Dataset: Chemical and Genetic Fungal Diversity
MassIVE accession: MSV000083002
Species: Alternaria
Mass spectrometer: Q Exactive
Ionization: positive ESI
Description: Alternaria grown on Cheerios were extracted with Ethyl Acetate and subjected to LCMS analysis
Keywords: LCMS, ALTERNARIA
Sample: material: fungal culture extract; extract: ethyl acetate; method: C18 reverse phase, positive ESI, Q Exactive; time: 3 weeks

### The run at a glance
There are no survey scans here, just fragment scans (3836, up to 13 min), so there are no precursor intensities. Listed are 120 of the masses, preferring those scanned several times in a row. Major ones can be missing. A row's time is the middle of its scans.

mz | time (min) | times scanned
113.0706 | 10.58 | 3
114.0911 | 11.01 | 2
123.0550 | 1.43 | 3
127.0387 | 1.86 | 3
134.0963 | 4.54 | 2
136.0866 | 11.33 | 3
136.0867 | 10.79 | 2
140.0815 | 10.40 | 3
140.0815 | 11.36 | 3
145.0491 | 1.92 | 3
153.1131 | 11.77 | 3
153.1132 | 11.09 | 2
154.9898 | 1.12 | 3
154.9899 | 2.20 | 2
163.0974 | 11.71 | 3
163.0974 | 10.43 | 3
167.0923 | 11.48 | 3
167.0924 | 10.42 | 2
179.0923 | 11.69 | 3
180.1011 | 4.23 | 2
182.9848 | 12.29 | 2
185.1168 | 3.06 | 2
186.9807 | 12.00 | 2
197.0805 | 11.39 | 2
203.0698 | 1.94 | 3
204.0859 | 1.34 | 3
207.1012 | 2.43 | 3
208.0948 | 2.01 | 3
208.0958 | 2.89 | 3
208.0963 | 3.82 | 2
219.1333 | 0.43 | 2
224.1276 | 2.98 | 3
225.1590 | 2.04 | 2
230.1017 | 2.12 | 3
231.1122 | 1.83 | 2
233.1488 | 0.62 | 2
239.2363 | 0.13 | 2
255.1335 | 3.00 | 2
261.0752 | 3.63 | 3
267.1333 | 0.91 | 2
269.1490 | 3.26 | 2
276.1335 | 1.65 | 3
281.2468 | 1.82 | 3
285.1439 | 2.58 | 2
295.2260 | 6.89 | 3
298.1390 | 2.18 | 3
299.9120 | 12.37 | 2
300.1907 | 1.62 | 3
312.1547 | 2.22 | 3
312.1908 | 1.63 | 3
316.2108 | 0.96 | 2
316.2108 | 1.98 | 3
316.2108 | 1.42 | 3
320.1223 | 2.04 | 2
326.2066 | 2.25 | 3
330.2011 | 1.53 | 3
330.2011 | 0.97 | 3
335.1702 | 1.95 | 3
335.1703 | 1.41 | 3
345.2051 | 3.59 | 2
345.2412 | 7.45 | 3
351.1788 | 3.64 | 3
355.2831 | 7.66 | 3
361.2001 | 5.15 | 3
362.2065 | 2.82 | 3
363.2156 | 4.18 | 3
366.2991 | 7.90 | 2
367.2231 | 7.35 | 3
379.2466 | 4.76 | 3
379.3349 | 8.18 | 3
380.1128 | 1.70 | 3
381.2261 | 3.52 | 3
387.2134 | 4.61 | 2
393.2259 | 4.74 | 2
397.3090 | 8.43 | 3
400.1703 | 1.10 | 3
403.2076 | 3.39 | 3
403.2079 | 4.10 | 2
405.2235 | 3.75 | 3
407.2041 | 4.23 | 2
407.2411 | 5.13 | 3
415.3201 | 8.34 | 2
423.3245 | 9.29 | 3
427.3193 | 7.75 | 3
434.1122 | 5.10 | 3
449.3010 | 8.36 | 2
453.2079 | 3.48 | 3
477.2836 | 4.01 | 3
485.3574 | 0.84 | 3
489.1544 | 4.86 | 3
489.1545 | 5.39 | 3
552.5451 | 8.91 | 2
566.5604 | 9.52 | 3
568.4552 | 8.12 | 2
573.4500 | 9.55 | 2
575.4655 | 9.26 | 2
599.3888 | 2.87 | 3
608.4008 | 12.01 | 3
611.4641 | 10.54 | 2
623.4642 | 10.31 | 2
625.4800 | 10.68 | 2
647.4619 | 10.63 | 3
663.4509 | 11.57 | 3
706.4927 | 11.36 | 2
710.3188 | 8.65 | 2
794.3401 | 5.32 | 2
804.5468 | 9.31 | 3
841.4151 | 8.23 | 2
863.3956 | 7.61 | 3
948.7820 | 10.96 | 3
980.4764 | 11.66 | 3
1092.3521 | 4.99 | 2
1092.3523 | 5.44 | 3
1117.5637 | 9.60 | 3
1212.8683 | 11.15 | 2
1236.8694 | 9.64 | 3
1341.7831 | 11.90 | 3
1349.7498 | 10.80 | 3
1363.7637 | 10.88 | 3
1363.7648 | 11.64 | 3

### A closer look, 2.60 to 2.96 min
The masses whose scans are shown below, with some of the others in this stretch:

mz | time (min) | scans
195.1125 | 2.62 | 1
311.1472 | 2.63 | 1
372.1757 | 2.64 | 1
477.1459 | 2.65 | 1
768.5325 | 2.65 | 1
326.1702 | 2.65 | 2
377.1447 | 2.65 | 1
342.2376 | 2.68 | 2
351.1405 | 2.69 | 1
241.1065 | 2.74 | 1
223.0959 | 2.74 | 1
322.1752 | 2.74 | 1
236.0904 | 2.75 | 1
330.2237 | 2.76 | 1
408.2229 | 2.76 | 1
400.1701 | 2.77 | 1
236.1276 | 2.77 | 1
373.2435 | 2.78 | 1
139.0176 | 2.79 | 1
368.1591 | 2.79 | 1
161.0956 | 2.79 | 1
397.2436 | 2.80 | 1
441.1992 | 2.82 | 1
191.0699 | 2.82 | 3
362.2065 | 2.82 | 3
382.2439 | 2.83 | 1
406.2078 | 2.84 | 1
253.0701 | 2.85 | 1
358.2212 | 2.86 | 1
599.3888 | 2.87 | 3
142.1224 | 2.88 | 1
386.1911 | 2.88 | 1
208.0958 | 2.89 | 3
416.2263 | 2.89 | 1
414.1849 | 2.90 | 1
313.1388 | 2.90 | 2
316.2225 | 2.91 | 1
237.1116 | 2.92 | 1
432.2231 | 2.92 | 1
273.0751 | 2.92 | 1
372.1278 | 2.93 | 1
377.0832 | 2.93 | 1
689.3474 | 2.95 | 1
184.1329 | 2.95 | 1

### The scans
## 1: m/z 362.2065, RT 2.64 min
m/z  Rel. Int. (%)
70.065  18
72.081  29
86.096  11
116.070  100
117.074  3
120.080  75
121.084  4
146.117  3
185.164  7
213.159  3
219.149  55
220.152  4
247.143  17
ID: [M+H]+ of C19H27N3O4; a weak lead is Phe-Val-Pro, CC(C)C(NC(=O)C(N)Cc1ccccc1)C(=O)N1CCCC1C(=O)O or something close to it. Confidence 0.51. Likely class: Carboxylic acids and derivatives.
Ranked candidates for C19H27N3O4 [M+H]+: 0.09 Phe-Val-Pro, CC(C)C(NC(=O)C(N)Cc1ccccc1)C(=O)N1CCCC1C(=O)O; 0.07 Val-Phe-Pro, CC(C)C(N)C(=O)NC(Cc1ccccc1)C(=O)N1CCCC1C(=O)O; 0.84 something else
Assigned peaks: 70.065 C4H8N+; 72.081 C4H10N+; 86.096 C5H12N+; 116.070 C5H10NO2+; 120.080 C8H10N+; 185.164 C10H21N2O+; 219.149 C13H19N2O+; 247.143 C14H19N2O2+

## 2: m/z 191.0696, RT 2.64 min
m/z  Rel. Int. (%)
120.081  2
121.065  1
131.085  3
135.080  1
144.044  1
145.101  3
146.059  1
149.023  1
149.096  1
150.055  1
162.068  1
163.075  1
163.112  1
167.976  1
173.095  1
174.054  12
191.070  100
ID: Small ions: 131.085 C10H11+.

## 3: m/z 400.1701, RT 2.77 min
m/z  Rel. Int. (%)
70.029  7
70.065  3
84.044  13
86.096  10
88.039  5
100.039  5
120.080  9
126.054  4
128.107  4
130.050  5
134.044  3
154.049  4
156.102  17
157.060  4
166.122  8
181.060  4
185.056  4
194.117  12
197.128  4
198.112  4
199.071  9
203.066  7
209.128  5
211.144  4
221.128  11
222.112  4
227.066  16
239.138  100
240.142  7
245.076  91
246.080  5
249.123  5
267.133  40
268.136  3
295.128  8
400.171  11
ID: Best ion formula, uncertain: C17H26N3O8+. Confidence 0.57.
Assigned peaks: 70.029 C3H4NO+; 84.044 C4H6NO+; 86.096 C5H12N+; 88.039 C3H6NO2+; 100.039 C4H6NO2+; 120.080 C8H10N+; 130.050 C5H8NO3+; 154.049 C7H8NO3+; 156.102 C8H14NO2+; 157.060 C6H9N2O3+; 166.122 C10H16NO+; 194.117 C11H16NO2+; 199.071 C8H11N2O4+; 203.066 C7H11N2O5+; 209.128 C11H17N2O2+; 221.128 C12H17N2O2+; 222.112 C12H16NO3+; 227.066 C9H11N2O5+; 239.138 C12H19N2O3+; 245.076 C9H13N2O6+; 249.123 C13H17N2O3+; 267.133 C13H19N2O4+; 295.128 C14H19N2O5+; 400.171 precursor

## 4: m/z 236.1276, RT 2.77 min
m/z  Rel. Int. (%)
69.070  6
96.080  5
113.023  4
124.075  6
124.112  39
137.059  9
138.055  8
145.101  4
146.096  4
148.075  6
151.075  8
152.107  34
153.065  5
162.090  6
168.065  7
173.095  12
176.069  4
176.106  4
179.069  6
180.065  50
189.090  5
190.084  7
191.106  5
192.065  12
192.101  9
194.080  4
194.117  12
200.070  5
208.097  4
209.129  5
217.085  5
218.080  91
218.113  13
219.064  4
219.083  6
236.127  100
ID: Best ion formula, uncertain: C13H18NO3+. Confidence 0.83.
Assigned peaks: 69.070 C5H9+; 96.080 C6H10N+; 113.023 C5H5O3+; 124.075 C7H10NO+; 124.112 C8H14N+; 137.059 C8H9O2+ (loss of C5H9NO); 138.055 C7H8NO2+ (loss of C6H10O); 145.101 C11H13+ (loss of C2H5NO3); 146.096 C10H12N+ (loss of C3H6O3); 148.075 C9H10NO+ (loss of C4H8O2); 151.075 C9H11O2+ (loss of C4H7NO); 152.107 C9H14NO+ (loss of C4H4O2); 162.090 C10H12NO+ (loss of C3H6O2); 168.065 C8H10NO3+ (loss of C5H8); 173.095 C12H13O+ (loss of CH5NO2); 179.069 C10H11O3+ (loss of C3H7N); 180.065 C9H10NO3+ (loss of C4H8); 189.090 C12H13O2+ (loss of CH5NO); 191.106 C12H15O2+ (loss of CH3NO); 192.065 C10H10NO3+ (loss of C3H8); 192.101 C11H14NO2+ (loss of C2H4O); 194.080 C10H12NO3+ (loss of C3H6); 194.117 C11H16NO2+ (loss of C2H2O); 208.097 C11H14NO3+ (loss of C2H4); 236.127 precursor

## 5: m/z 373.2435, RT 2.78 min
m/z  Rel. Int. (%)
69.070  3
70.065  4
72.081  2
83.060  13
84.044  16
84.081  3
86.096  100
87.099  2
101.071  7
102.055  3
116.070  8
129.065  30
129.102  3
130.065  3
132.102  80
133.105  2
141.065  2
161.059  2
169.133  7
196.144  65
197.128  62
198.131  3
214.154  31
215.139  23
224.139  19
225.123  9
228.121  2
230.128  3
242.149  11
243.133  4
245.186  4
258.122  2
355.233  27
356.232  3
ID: Ion C17H33N4O5+, likely [M+H]+ of C17H32N4O5; structure open. Confidence 0.97.
Ranked candidates for C17H32N4O5 [M+H]+: 0.08 Gln-Ile-Leu, CCC(C)C(NC(=O)C(N)CCC(N)=O)C(=O)NC(CC(C)C)C(=O)O; 0.05 Gln-Leu-Ile, CCC(C)C(NC(=O)C(CC(C)C)NC(=O)C(N)CCC(N)=O)C(=O)O; 0.05 Gln-Leu-Leu, CC(C)CC(NC(=O)C(CC(C)C)NC(=O)C(N)CCC(N)=O)C(=O)O; 0.82 something else
Assigned peaks: 83.060 C4H7N2+; 84.044 C4H6NO+; 86.096 C5H12N+; 101.071 C4H9N2O+; 116.070 C5H10NO2+; 129.065 C5H9N2O2+; 132.102 C6H14NO2+; 169.133 C9H17N2O+; 196.144 C10H18N3O+; 197.128 C10H17N2O2+; 214.154 C10H20N3O2+; 215.139 C10H19N2O3+; 224.139 C11H18N3O2+; 225.123 C11H17N2O3+; 242.149 C11H20N3O3+; 355.233 C17H31N4O4+ (loss of H2O)

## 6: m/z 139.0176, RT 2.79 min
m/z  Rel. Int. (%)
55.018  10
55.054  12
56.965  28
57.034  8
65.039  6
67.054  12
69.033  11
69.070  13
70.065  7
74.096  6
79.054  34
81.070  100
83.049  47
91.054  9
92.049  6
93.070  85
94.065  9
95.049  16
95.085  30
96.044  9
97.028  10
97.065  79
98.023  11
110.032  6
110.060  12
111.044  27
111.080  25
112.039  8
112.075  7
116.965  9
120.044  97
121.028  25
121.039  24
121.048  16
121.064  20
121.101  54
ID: Small ions: 92.049 C6H6N+, 65.039 C5H5+, 57.034 C3H5O+, 55.054 C4H7+.

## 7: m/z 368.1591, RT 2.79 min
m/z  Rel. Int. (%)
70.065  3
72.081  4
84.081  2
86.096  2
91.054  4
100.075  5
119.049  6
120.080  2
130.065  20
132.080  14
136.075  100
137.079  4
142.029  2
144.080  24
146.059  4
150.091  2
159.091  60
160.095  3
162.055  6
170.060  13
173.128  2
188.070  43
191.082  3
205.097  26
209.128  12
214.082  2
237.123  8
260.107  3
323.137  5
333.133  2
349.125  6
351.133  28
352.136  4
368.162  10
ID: [M+H]+ of C20H21N3O4; a weak lead is Tryptophyltyrosine, NC(Cc1c[nH]c2ccccc12)C(=O)NC(Cc1ccc(O)cc1)C(=O)O or something close to it. Confidence 0.67. Likely class: Carboxylic acids and derivatives.
Assigned peaks: 100.075 C5H10NO+; 119.049 C8H7O+; 130.065 C9H8N+; 132.080 C9H10N+; 136.075 C8H10NO+; 144.080 C10H10N+; 159.091 C10H11N2+; 162.055 C9H8NO2+; 170.060 C11H8NO+; 188.070 C11H10NO2+; 205.097 C11H13N2O2+; 209.128 C11H17N2O2+; 237.123 C12H17N2O3+; 323.137 C19H19N2O3+ (loss of CH3NO); 351.133 C20H19N2O4+ (loss of NH3); 368.162 precursor

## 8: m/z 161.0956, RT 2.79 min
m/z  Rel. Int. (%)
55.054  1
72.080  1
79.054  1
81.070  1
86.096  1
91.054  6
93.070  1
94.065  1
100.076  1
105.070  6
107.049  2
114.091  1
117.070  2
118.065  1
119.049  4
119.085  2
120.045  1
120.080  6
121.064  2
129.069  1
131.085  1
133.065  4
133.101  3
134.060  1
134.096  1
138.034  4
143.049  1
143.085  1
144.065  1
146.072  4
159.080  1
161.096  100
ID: Neutral losses: CO to 133.101, C2H4 to 133.065, C2H2O to 119.085, C3H6 to 119.049. Small ions: 143.085 C11H11+, 133.101 C10H13+, 131.085 C10H11+, 129.069 C10H9+, 121.064 C8H9O+, 120.080 C8H10N+, 119.085 C9H11+, 118.065 C8H8N+, 117.070 C9H9+, 107.049 C7H7O+, 105.070 C8H9+, 94.065 C6H8N+, 93.070 C7H9+, 91.054 C7H7+, 86.096 C5H12N+, 81.070 C6H9+, 79.054 C6H7+, 55.054 C4H7+. Possible markers: 120.080 (phenylalanine immonium), 91.054 (benzyl or tropylium).

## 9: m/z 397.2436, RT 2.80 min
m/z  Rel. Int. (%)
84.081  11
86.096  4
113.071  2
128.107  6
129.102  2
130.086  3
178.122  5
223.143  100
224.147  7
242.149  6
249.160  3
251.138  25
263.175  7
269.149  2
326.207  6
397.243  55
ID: Ion formula C19H33N4O5+; adduct and structure open. Confidence 0.96.
Assigned peaks: 84.081 C5H10N+; 86.096 C5H12N+; 128.107 C7H14NO+; 178.122 C11H16NO+; 223.143 C12H19N2O2+; 242.149 C11H20N3O3+; 251.138 C13H19N2O3+; 263.175 C15H23N2O2+; 326.207 C16H28N3O4+ (loss of C3H5NO); 397.243 precursor

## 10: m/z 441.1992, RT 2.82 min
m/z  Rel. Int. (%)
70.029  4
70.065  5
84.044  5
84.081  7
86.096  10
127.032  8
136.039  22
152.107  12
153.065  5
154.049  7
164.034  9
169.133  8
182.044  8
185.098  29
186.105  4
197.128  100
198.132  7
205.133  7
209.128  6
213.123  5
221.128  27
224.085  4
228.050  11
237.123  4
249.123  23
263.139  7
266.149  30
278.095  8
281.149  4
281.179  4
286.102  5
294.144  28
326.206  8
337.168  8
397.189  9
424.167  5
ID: Small ions: 169.133 C9H17N2O+, 154.049 C7H8NO3+, 152.107 C9H14NO+, 86.096 C5H12N+, 84.081 C5H10N+, 84.044 C4H6NO+, 70.065 C4H8N+.

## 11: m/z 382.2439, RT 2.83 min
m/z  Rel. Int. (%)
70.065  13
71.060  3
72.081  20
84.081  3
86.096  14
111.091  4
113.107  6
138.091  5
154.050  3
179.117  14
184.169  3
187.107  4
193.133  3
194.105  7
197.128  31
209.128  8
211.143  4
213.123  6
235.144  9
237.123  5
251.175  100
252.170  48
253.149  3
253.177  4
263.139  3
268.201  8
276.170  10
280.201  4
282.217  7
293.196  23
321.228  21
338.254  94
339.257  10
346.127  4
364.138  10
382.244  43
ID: Best ion formula, uncertain: C18H32N5O4+. Confidence 0.57.
Assigned peaks: 70.065 C4H8N+; 72.081 C4H10N+; 86.096 C5H12N+; 113.107 C6H13N2+; 138.091 C8H12NO+; 179.117 C10H15N2O+; 197.128 C10H17N2O2+; 209.128 C11H17N2O2+; 213.123 C10H17N2O3+; 235.144 C13H19N2O2+; 237.123 C12H17N2O3+; 251.175 C14H23N2O2+; 252.170 C13H22N3O2+; 268.201 C14H26N3O2+; 276.170 C15H22N3O2+; 282.217 C15H28N3O2+; 293.196 C15H25N4O2+ (loss of C3H7NO2); 321.228 C17H29N4O2+ (loss of CH3NO2); 338.254 C17H32N5O2+ (loss of CO2); 382.244 precursor

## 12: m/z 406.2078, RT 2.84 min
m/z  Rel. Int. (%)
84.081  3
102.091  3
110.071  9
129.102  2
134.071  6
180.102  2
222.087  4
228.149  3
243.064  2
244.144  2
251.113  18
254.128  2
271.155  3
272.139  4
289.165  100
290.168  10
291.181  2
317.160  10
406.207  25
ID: Formula candidates: C19H28N5O5+ 0.60. The first would be C19H27N5O5 as [M+H]+. Assuming C19H28N5O5+: assigned product ions: 317.160 C16H21N4O3+, 289.165 C15H21N4O2+, 272.139 C15H18N3O2+, 251.113 C11H15N4O3+, 222.087 C10H12N3O3+, 134.071 C7H8N3+, 110.071 C5H8N3+.

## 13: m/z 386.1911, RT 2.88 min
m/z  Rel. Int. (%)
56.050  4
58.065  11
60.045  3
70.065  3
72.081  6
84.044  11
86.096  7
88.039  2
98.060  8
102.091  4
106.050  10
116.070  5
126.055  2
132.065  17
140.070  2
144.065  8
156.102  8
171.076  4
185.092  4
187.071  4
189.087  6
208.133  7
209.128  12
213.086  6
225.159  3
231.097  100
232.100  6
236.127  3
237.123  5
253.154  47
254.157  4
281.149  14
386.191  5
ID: Ion C17H28N3O7+, likely [M+H]+ of C17H27N3O7; structure open. Confidence 0.84.
Assigned peaks: 58.065 C3H8N+; 72.081 C4H10N+; 84.044 C4H6NO+; 86.096 C5H12N+; 98.060 C5H8NO+; 102.091 C5H12NO+; 106.050 C3H8NO3+; 116.070 C5H10NO2+; 132.065 C5H10NO3+; 144.065 C6H10NO3+; 156.102 C8H14NO2+; 171.076 C7H11N2O3+; 185.092 C8H13N2O3+; 189.087 C7H13N2O4+; 208.133 C12H18NO2+; 209.128 C11H17N2O2+; 213.086 C9H13N2O4+; 231.097 C9H15N2O5+; 237.123 C12H17N2O3+; 253.154 C13H21N2O3+; 281.149 C14H21N2O4+; 386.191 precursor

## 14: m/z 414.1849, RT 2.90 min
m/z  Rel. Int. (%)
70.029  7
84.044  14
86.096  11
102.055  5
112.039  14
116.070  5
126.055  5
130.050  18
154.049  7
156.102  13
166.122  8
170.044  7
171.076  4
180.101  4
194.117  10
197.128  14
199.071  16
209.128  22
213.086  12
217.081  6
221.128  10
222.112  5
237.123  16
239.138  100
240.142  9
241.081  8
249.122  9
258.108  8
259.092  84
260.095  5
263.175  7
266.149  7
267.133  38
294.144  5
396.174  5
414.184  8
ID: Formula candidates: C18H28N3O8+ 0.40. Small ions: 170.044 C7H8NO4+, 166.122 C10H16NO+, 156.102 C8H14NO2+, 154.049 C7H8NO3+, 130.050 C5H8NO3+, 126.055 C6H8NO2+, 112.039 C5H6NO2+, 86.096 C5H12N+, 84.044 C4H6NO+.

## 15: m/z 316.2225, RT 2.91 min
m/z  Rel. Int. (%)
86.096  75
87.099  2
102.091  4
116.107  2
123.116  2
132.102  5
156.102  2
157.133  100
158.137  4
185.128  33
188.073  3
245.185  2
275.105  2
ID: Ion C15H30N3O4+, likely [M+H]+ of C15H29N3O4; structure open. Confidence 0.99.
Ranked candidates for C15H29N3O4 [M+H]+: 0.08 Ala-Ile-Ile, CCC(C)C(NC(=O)C(NC(=O)C(C)N)C(C)CC)C(=O)O; 0.06 Ala-Ile-Leu, CCC(C)C(NC(=O)C(C)N)C(=O)NC(CC(C)C)C(=O)O; 0.05 Ala-Leu-Ile, CCC(C)C(NC(=O)C(CC(C)C)NC(=O)C(C)N)C(=O)O; 0.03 Ala-Leu-Leu, CC(C)CC(NC(=O)C(CC(C)C)NC(=O)C(C)N)C(=O)O; 0.78 something else
Assigned peaks: 86.096 C5H12N+; 102.091 C5H12NO+; 132.102 C6H14NO2+; 157.133 C8H17N2O+; 185.128 C9H17N2O2+

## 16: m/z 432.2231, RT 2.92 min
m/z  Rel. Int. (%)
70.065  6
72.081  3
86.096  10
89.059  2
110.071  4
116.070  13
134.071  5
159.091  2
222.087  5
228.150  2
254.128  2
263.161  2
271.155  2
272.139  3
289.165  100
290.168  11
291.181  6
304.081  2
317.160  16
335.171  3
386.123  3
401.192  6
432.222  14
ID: Ion C21H30N5O5+, likely [M+H]+ of C21H29N5O5; structure open. Confidence 0.84. Likely class: Carboxylic acids and derivatives.
Assigned peaks: 70.065 C4H8N+; 86.096 C5H12N+; 110.071 C5H8N3+; 116.070 C5H10NO2+; 134.071 C7H8N3+; 222.087 C10H12N3O3+; 289.165 C15H21N4O2+; 291.181 C15H23N4O2+; 317.160 C16H21N4O3+; 432.222 precursor

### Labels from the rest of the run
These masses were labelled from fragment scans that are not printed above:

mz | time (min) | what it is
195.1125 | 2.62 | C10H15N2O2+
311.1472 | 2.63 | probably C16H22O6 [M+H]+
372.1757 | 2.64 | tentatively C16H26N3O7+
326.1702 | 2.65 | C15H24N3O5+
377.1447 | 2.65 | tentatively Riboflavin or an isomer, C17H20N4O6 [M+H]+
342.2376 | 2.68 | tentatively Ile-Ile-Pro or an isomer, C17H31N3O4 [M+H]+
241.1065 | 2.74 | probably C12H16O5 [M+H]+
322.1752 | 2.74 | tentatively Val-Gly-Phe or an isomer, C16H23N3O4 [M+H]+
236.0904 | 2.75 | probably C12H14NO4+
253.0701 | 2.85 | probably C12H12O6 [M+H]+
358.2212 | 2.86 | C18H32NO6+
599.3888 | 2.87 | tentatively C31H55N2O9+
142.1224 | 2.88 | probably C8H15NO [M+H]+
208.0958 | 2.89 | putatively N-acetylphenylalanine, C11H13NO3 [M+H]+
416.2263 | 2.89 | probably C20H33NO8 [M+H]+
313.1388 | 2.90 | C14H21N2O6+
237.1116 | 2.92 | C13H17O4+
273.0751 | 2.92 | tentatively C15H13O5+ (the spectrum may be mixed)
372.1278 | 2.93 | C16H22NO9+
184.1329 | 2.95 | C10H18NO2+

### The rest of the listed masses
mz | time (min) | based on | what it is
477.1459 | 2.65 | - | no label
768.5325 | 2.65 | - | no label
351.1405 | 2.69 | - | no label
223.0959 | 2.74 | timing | probably [M+H-H2O]+ of the molecule that gives 241.1065 (C12H16O5)
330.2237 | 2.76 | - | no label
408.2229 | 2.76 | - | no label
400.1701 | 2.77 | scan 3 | tentatively C17H26N3O8+
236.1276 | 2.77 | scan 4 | tentatively C13H18NO3+
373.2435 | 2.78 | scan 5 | probably C17H32N4O5 [M+H]+
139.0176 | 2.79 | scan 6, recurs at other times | no label (perhaps background, or a peak's tail)
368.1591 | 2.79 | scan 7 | tentatively Tryptophyltyrosine or an isomer, C20H21N3O4 [M+H]+
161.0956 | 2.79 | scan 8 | no label
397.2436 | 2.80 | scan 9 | C19H33N4O5+
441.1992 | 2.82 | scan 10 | no label
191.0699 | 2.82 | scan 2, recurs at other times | no label (perhaps background, or a peak's tail)
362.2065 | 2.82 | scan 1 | tentatively Phe-Val-Pro or an isomer, C19H27N3O4 [M+H]+
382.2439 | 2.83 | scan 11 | tentatively C18H32N5O4+
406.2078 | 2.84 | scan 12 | no label
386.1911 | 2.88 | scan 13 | probably C17H27N3O7 [M+H]+
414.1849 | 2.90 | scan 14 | no label
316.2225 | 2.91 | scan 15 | probably C15H29N3O4 [M+H]+
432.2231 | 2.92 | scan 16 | probably C21H29N5O5 [M+H]+
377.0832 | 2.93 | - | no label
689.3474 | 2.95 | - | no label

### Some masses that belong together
- At 2.74 min, 2 masses probably come from one molecule, C12H16O5: 241.1065 [M+H]+ and 223.0959 [M+H-H2O]+.